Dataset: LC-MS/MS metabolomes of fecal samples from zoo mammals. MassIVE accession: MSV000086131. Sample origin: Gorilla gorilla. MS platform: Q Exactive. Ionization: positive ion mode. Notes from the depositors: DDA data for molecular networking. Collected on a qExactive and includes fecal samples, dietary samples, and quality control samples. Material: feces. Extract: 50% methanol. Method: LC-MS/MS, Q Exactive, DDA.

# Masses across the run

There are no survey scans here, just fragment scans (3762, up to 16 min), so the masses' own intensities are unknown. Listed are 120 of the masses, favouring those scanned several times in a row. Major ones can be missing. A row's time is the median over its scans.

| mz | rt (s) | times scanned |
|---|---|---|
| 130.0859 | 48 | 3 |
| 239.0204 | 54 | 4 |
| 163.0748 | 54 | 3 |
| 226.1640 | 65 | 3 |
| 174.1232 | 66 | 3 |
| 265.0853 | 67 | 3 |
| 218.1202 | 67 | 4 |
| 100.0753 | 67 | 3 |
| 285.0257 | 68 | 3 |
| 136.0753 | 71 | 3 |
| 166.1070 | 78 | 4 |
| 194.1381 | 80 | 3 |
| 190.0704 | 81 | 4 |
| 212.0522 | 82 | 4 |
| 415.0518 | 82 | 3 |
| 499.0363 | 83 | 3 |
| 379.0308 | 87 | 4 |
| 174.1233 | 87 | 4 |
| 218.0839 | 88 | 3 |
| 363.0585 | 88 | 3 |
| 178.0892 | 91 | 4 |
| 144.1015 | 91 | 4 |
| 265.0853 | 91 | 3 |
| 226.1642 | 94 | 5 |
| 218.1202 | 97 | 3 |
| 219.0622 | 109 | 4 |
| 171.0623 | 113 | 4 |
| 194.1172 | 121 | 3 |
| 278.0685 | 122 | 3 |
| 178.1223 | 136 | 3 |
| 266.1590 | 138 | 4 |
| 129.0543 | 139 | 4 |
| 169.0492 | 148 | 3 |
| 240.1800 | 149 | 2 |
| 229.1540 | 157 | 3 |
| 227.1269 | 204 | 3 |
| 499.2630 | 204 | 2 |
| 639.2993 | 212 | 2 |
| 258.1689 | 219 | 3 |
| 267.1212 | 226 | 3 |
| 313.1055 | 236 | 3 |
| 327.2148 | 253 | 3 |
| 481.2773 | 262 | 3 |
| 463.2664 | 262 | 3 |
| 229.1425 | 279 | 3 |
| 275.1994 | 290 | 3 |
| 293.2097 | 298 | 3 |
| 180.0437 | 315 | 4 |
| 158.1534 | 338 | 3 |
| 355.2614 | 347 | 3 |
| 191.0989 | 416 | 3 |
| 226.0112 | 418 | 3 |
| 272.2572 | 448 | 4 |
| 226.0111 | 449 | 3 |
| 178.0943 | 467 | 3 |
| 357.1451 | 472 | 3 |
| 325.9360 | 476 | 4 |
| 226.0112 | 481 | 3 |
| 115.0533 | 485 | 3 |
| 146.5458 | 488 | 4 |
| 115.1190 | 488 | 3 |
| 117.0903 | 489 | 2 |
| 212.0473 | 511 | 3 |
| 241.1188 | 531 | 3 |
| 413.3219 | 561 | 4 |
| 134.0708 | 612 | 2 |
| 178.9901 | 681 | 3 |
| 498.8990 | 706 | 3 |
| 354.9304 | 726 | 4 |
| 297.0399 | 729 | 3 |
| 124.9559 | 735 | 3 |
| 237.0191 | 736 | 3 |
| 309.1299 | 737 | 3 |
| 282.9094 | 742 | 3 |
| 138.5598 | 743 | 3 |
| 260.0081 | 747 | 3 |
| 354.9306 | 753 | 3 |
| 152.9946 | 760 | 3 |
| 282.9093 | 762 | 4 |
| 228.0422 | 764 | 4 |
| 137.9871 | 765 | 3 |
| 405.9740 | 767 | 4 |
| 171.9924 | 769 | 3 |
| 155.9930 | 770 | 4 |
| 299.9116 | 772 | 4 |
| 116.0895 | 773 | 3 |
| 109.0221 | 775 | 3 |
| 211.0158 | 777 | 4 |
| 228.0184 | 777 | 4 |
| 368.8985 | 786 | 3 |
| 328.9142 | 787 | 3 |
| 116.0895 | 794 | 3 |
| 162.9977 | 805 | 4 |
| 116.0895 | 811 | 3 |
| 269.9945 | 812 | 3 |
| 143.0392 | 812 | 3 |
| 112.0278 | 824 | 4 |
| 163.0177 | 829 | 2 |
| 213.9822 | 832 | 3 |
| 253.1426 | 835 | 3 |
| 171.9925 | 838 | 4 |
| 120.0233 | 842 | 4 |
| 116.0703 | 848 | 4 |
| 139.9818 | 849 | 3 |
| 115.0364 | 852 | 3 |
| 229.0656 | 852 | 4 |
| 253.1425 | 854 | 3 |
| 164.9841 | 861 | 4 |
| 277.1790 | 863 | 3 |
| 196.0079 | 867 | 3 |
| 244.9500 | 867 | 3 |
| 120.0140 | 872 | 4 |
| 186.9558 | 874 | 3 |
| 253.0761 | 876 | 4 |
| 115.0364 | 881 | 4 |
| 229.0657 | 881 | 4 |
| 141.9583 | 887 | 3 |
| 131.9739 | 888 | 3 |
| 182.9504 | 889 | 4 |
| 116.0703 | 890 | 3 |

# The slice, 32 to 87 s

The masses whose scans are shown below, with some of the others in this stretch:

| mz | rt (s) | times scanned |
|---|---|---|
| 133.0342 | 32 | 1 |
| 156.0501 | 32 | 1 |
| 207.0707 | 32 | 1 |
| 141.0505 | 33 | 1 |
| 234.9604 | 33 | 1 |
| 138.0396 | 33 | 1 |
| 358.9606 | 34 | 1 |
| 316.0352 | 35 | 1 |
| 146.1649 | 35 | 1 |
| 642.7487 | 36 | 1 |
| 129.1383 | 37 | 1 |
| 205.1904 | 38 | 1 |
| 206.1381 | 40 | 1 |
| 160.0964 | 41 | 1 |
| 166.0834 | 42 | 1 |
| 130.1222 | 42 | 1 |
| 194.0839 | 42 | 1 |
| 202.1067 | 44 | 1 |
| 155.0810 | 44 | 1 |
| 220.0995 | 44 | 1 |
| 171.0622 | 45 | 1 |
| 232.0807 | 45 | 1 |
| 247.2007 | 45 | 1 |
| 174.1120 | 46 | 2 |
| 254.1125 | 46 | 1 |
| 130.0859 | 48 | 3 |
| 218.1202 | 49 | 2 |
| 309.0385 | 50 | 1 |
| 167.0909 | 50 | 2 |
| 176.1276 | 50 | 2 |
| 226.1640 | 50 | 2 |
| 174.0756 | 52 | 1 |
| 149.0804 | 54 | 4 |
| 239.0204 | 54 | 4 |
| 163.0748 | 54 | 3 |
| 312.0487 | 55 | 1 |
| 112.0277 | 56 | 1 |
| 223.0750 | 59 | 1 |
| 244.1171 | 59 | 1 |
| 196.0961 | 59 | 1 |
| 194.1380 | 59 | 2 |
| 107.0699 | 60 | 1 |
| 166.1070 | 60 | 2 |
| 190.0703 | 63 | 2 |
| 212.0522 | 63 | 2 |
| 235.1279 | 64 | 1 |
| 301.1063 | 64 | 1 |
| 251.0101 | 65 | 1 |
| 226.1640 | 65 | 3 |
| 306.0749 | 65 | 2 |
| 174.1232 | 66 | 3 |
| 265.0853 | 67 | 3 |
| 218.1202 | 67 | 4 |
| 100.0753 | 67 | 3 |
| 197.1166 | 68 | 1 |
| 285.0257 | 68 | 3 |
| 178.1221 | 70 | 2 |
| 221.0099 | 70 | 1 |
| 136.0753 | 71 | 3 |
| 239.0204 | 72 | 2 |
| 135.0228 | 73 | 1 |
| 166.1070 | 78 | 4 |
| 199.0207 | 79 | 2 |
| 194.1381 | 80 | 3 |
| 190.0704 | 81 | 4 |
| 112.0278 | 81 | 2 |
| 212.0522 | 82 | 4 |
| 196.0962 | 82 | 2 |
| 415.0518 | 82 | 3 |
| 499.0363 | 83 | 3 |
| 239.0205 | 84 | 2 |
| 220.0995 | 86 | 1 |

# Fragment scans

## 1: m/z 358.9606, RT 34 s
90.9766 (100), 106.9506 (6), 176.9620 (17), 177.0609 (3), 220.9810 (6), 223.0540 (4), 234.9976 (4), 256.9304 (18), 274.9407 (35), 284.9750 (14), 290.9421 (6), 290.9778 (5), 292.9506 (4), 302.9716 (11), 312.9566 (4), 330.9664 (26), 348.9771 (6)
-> Precursor loses CO to 330.9664. Best ion formula, uncertain: C12H8O9PS+.

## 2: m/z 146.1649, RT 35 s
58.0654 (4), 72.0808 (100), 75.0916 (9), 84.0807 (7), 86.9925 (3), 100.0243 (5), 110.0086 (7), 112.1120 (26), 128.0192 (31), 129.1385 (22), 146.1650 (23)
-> [M+H]+, C7H19N3, NCCCCNCCCN, spermidine [level 2]

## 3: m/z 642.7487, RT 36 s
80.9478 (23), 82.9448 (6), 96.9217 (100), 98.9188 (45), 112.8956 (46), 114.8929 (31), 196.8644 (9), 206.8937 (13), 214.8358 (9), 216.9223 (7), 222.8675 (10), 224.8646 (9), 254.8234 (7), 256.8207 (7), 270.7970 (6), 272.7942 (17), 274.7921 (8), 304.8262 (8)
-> Reads as inorganic or metal-containing ion.

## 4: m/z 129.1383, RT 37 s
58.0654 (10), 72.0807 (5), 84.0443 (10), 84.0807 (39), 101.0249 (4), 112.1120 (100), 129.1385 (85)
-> Appears at about the same time as scan 2, and the two masses fit one molecule, C7H19N3, as [M+H]+ there and [M+H-NH3]+ here. The ion is then C7H17N2+.

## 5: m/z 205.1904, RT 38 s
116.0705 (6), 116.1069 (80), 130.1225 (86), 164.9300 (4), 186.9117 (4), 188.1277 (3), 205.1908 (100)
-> Likely formula C10H24N2O2 ([M+H]+, ion C10H25N2O2+).

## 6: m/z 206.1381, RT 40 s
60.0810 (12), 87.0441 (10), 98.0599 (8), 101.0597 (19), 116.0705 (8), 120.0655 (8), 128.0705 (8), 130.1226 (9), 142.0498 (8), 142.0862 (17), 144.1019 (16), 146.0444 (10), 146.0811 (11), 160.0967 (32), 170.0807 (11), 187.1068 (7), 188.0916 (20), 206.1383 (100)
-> Precursor loses C2H6O to 160.0967, C6H10O4 to 60.0810. Best ion formula, uncertain: C9H20NO4+.

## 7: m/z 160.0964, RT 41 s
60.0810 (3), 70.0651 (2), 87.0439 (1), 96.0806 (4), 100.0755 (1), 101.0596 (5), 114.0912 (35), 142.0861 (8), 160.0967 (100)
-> Level 3: related to the [M+H]+ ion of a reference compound, CCCCNC(CO)C(=O)O, with -H2 (-2.0157 Da). Formula C7H13NO3, [M+H]+. Suggests two fewer hydrogens (one more ring or double bond). The scaffold is a hypothesis.

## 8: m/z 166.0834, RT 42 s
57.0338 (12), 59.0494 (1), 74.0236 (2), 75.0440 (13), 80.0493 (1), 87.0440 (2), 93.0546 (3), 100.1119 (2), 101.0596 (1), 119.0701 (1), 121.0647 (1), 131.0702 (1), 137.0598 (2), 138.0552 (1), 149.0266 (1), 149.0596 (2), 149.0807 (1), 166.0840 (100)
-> Likely formula C7H13NO2 ([M+Na]+, ion C7H13NNaO2+).
Structure candidates for C7H13NO2 [M+Na]+, most likely first:
  1-Aminocyclohexanecarboxylic acid, NC1(C(=O)O)CCCCC1: 13%
  not listed: 87%

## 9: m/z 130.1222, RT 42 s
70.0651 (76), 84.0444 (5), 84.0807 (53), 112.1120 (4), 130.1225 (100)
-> The ion is C7H16NO+.

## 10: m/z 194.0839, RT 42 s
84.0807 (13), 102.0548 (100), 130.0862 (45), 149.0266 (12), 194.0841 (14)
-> Likely formula C7H15NO3S ([M+H]+, ion C7H16NO3S+).
Structure candidates for C7H15NO3S [M+H]+, most likely first:
  CCNC(CCS(C)=O)C(=O)O (in silico): 19%
  not listed: 81%

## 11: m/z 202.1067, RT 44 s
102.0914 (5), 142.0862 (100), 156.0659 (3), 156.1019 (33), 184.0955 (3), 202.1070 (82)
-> The ion is C9H16NO4+. Class: Carboxylic acids and derivatives.

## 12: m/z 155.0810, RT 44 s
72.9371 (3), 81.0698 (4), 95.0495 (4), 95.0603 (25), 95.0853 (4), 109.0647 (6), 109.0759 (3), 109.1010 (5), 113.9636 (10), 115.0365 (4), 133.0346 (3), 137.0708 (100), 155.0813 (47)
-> Likely formula C7H10N2O2 ([M+H]+, ion C7H11N2O2+).

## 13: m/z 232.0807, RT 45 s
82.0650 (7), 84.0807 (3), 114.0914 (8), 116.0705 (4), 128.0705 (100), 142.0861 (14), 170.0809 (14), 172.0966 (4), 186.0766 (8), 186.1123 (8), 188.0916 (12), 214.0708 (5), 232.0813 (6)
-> Likely formula C9H13NO6 ([M+H]+, ion C9H14NO6+).

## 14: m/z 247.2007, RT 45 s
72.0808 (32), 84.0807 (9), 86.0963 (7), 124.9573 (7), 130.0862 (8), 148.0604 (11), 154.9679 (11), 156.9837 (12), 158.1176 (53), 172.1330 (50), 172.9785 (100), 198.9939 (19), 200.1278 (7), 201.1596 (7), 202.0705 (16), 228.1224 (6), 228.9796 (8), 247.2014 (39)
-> Small ions: 172.1330 C9H18NO2+, 158.1176 C8H16NO2+, 130.0862 C6H12NO2+, 84.0807 C5H10N+, 72.0808 C4H10N+. No confident formula. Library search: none.

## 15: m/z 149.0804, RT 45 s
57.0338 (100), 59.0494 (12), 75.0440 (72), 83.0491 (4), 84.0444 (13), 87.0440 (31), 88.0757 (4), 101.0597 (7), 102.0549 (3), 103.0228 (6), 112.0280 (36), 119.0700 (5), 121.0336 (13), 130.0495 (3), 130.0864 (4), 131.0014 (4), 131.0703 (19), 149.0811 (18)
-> The ion is C6H13O4+.

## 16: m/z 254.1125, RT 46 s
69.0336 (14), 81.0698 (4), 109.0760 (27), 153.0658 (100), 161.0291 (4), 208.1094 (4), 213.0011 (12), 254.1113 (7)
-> Likely formula C11H15N3O4 ([M+H]+, ion C11H16N3O4+).

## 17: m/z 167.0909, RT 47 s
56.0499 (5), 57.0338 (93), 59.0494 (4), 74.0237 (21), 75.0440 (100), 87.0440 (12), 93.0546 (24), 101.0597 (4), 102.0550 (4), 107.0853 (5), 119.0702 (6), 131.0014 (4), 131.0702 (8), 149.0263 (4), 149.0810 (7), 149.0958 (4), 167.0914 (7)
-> Likely formula C6H14O5 ([M+H]+, ion C6H15O5+).
Structure candidates for C6H14O5 [M+H]+, most likely first:
  Diglycerol, OCC(O)COCC(O)CO: 48%
  not listed: 52%

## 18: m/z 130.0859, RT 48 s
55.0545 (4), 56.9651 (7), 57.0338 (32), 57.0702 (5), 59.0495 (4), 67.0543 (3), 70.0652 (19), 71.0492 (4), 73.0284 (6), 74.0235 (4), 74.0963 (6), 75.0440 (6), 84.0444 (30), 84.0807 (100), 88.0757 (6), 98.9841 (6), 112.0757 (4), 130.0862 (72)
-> The ion is C6H12NO2+.

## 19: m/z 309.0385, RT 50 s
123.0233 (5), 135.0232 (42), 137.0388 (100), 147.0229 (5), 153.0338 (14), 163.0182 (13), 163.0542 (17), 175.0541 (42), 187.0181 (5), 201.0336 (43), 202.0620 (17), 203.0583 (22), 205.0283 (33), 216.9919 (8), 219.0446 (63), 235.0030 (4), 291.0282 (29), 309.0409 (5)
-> Precursor loses H2O to 291.0282. Formula candidates: C9H15N2O6P2+ 0.40. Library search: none.

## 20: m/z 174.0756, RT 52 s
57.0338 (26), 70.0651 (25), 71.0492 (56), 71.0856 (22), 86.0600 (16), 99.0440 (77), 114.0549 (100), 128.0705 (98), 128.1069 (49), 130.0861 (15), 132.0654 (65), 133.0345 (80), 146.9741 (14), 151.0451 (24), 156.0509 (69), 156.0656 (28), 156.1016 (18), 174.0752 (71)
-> The ion is C7H12NO4+.

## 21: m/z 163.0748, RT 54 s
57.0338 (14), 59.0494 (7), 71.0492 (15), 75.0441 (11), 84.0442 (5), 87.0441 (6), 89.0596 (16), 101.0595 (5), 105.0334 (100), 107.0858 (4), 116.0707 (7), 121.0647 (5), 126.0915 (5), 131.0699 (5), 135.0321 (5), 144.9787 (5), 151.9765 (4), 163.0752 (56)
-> The ion is C10H11O2+.
Structure candidates for C10H10O2 [M+H]+, most likely first:
  Benzoylacetone, CC(=O)CC(=O)c1ccccc1: 18%
  Allyl benzoate, C=CCOC(=O)c1ccccc1: 15%
  not listed: 67%

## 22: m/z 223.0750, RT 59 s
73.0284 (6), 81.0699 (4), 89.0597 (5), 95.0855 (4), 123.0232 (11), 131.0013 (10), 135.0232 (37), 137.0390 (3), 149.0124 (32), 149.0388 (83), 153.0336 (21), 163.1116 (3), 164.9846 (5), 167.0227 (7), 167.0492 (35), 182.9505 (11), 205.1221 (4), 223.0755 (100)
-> The ion is C10H16NaO2S+. This ion alone may not settle the call.

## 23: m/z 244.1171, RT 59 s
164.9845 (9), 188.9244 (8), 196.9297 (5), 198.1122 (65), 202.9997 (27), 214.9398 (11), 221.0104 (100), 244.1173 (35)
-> Precursor loses CH2O2 to 198.1122. Best ion formula, uncertain: C11H18NO5+. Much of the strong signal is not assigned to this ion.

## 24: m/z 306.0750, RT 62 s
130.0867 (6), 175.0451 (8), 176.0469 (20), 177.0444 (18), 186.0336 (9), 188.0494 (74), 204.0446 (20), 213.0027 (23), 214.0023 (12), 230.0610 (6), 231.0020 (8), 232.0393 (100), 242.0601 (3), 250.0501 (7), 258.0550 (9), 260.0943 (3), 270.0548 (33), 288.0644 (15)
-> Level 4: C18H11NO4 | [M+H]+.

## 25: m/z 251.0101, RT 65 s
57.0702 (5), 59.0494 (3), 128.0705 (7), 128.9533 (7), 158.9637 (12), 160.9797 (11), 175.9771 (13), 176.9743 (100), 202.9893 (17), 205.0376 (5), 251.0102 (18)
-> No confident formula. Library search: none.

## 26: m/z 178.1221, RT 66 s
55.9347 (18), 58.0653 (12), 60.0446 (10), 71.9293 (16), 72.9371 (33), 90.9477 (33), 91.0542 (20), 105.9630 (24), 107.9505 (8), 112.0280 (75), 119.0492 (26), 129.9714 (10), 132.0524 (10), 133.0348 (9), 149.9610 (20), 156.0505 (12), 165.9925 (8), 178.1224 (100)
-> Precursor loses C3H9N to 119.0492. Best ion formula, uncertain: C11H16NO+. Much of the strong signal is not assigned to this ion.

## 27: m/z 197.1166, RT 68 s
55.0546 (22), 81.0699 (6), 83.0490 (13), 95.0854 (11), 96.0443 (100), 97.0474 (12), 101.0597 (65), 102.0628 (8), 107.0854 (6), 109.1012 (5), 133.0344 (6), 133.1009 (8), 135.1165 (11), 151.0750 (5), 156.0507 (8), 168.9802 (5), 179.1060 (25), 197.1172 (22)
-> Precursor loses H2O to 179.1060. The ion is C11H17O3+.

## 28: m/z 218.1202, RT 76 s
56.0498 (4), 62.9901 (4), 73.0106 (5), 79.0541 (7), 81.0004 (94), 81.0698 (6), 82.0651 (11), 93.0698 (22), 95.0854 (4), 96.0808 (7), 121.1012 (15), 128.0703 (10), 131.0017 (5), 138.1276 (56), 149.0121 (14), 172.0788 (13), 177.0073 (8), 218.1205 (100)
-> Likely formula C10H19NO2S ([M+H]+, ion C10H20NO2S+). Class: Sulfonyls.
Structure candidates for C10H19NO2S [M+H]+, most likely first:
  9-methylsulfonylnonanenitrile, CS(=O)(=O)CCCCCCCCC#N: 46%
  not listed: 54%

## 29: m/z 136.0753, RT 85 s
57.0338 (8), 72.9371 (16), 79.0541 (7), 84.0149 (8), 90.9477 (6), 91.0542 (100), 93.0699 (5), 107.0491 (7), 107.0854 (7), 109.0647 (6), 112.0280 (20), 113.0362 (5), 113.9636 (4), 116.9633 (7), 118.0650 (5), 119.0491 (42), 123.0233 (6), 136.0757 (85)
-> The ion is C8H10NO+.

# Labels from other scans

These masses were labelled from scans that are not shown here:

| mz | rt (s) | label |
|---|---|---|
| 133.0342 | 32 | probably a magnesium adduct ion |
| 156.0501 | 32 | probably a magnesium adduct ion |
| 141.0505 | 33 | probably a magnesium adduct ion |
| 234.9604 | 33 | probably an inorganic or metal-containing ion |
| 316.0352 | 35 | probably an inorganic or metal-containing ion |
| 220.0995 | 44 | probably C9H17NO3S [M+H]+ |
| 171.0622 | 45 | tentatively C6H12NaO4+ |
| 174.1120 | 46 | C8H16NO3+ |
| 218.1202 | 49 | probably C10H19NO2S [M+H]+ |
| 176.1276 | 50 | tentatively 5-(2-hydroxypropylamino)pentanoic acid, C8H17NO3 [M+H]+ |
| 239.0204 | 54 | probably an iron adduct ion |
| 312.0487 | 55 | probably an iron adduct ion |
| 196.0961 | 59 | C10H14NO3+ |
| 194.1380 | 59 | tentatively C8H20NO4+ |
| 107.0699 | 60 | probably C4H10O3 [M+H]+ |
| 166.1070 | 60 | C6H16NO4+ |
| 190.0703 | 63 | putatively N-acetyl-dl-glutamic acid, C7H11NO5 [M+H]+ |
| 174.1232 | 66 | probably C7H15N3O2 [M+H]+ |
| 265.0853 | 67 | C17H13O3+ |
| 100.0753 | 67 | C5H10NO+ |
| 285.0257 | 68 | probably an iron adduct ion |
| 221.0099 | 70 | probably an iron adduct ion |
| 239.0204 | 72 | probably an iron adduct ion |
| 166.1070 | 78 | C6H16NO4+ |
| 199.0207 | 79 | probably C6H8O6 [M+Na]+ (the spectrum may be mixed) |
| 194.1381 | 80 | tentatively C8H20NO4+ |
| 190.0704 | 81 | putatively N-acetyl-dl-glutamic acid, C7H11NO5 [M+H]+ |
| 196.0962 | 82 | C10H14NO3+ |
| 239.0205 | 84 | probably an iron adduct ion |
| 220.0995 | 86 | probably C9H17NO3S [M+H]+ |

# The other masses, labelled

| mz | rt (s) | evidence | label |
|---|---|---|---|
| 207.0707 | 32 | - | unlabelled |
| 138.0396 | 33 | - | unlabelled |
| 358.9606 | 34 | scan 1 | tentatively C12H8O9PS+ |
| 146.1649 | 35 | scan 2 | putatively spermidine, C7H19N3 [M+H]+ |
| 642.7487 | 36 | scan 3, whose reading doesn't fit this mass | unlabelled |
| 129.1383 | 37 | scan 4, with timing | probably [M+H-NH3]+ of the molecule that gives 146.1649 (putatively spermidine) |
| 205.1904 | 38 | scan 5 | probably C10H24N2O2 [M+H]+ |
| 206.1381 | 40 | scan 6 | tentatively C9H20NO4+ |
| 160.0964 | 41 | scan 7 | probably C7H13NO3 [M+H]+ |
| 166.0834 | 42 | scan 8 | probably C7H13NO2 [M+Na]+ |
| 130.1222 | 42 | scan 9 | C7H16NO+ |
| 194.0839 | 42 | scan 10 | probably C7H15NO3S [M+H]+ |
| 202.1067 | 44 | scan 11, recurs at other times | C9H16NO4+ (perhaps background, or a peak's tail) |
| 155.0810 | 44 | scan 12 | probably C7H10N2O2 [M+H]+ |
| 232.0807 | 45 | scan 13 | probably C9H13NO6 [M+H]+ |
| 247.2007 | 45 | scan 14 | unlabelled |
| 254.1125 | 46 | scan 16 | probably C11H15N3O4 [M+H]+ |
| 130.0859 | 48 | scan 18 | C6H12NO2+ |
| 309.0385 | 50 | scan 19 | unlabelled |
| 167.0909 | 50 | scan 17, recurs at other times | probably C6H14O5 [M+H]+ (perhaps background, or a peak's tail) |
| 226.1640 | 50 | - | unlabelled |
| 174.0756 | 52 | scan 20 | C7H12NO4+ |
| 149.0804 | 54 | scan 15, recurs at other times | C6H13O4+ (perhaps background, or a peak's tail) |
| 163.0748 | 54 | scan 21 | C10H11O2+ |
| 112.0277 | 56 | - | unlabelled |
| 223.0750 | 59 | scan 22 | probably C10H16NaO2S+ |
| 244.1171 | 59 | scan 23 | tentatively C11H18NO5+ (the spectrum may be mixed) |
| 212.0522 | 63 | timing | probably [M+Na]+ of the molecule that gives 190.0703 (putatively N-acetyl-dl-glutamic acid) |
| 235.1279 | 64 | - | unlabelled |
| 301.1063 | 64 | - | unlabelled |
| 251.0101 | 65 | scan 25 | unlabelled |
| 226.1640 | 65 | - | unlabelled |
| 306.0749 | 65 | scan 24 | probably C18H11NO4 [M+H]+ |
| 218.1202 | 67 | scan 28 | probably C10H19NO2S [M+H]+ |
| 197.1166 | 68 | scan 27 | C11H17O3+ |
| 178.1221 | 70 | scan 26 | tentatively C11H16NO+ (the spectrum may be mixed) |
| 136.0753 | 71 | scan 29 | C8H10NO+ |
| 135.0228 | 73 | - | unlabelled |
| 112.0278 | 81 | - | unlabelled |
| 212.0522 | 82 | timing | probably [M+Na]+ of the molecule that gives 190.0704 (putatively N-acetyl-dl-glutamic acid) |
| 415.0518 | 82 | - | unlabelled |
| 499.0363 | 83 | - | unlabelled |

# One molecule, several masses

- At 35 s, 2 masses probably come from one molecule, putatively spermidine (C7H19N3): 146.1649 [M+H]+ and 129.1383 [M+H-NH3]+.
- At 63 s, 2 masses probably come from one molecule, putatively N-acetyl-dl-glutamic acid (C7H11NO5): 190.0703 [M+H]+ and 212.0522 [M+Na]+.
- At 81 s, 2 masses probably come from one molecule, putatively N-acetyl-dl-glutamic acid (C7H11NO5): 190.0704 [M+H]+ and 212.0522 [M+Na]+.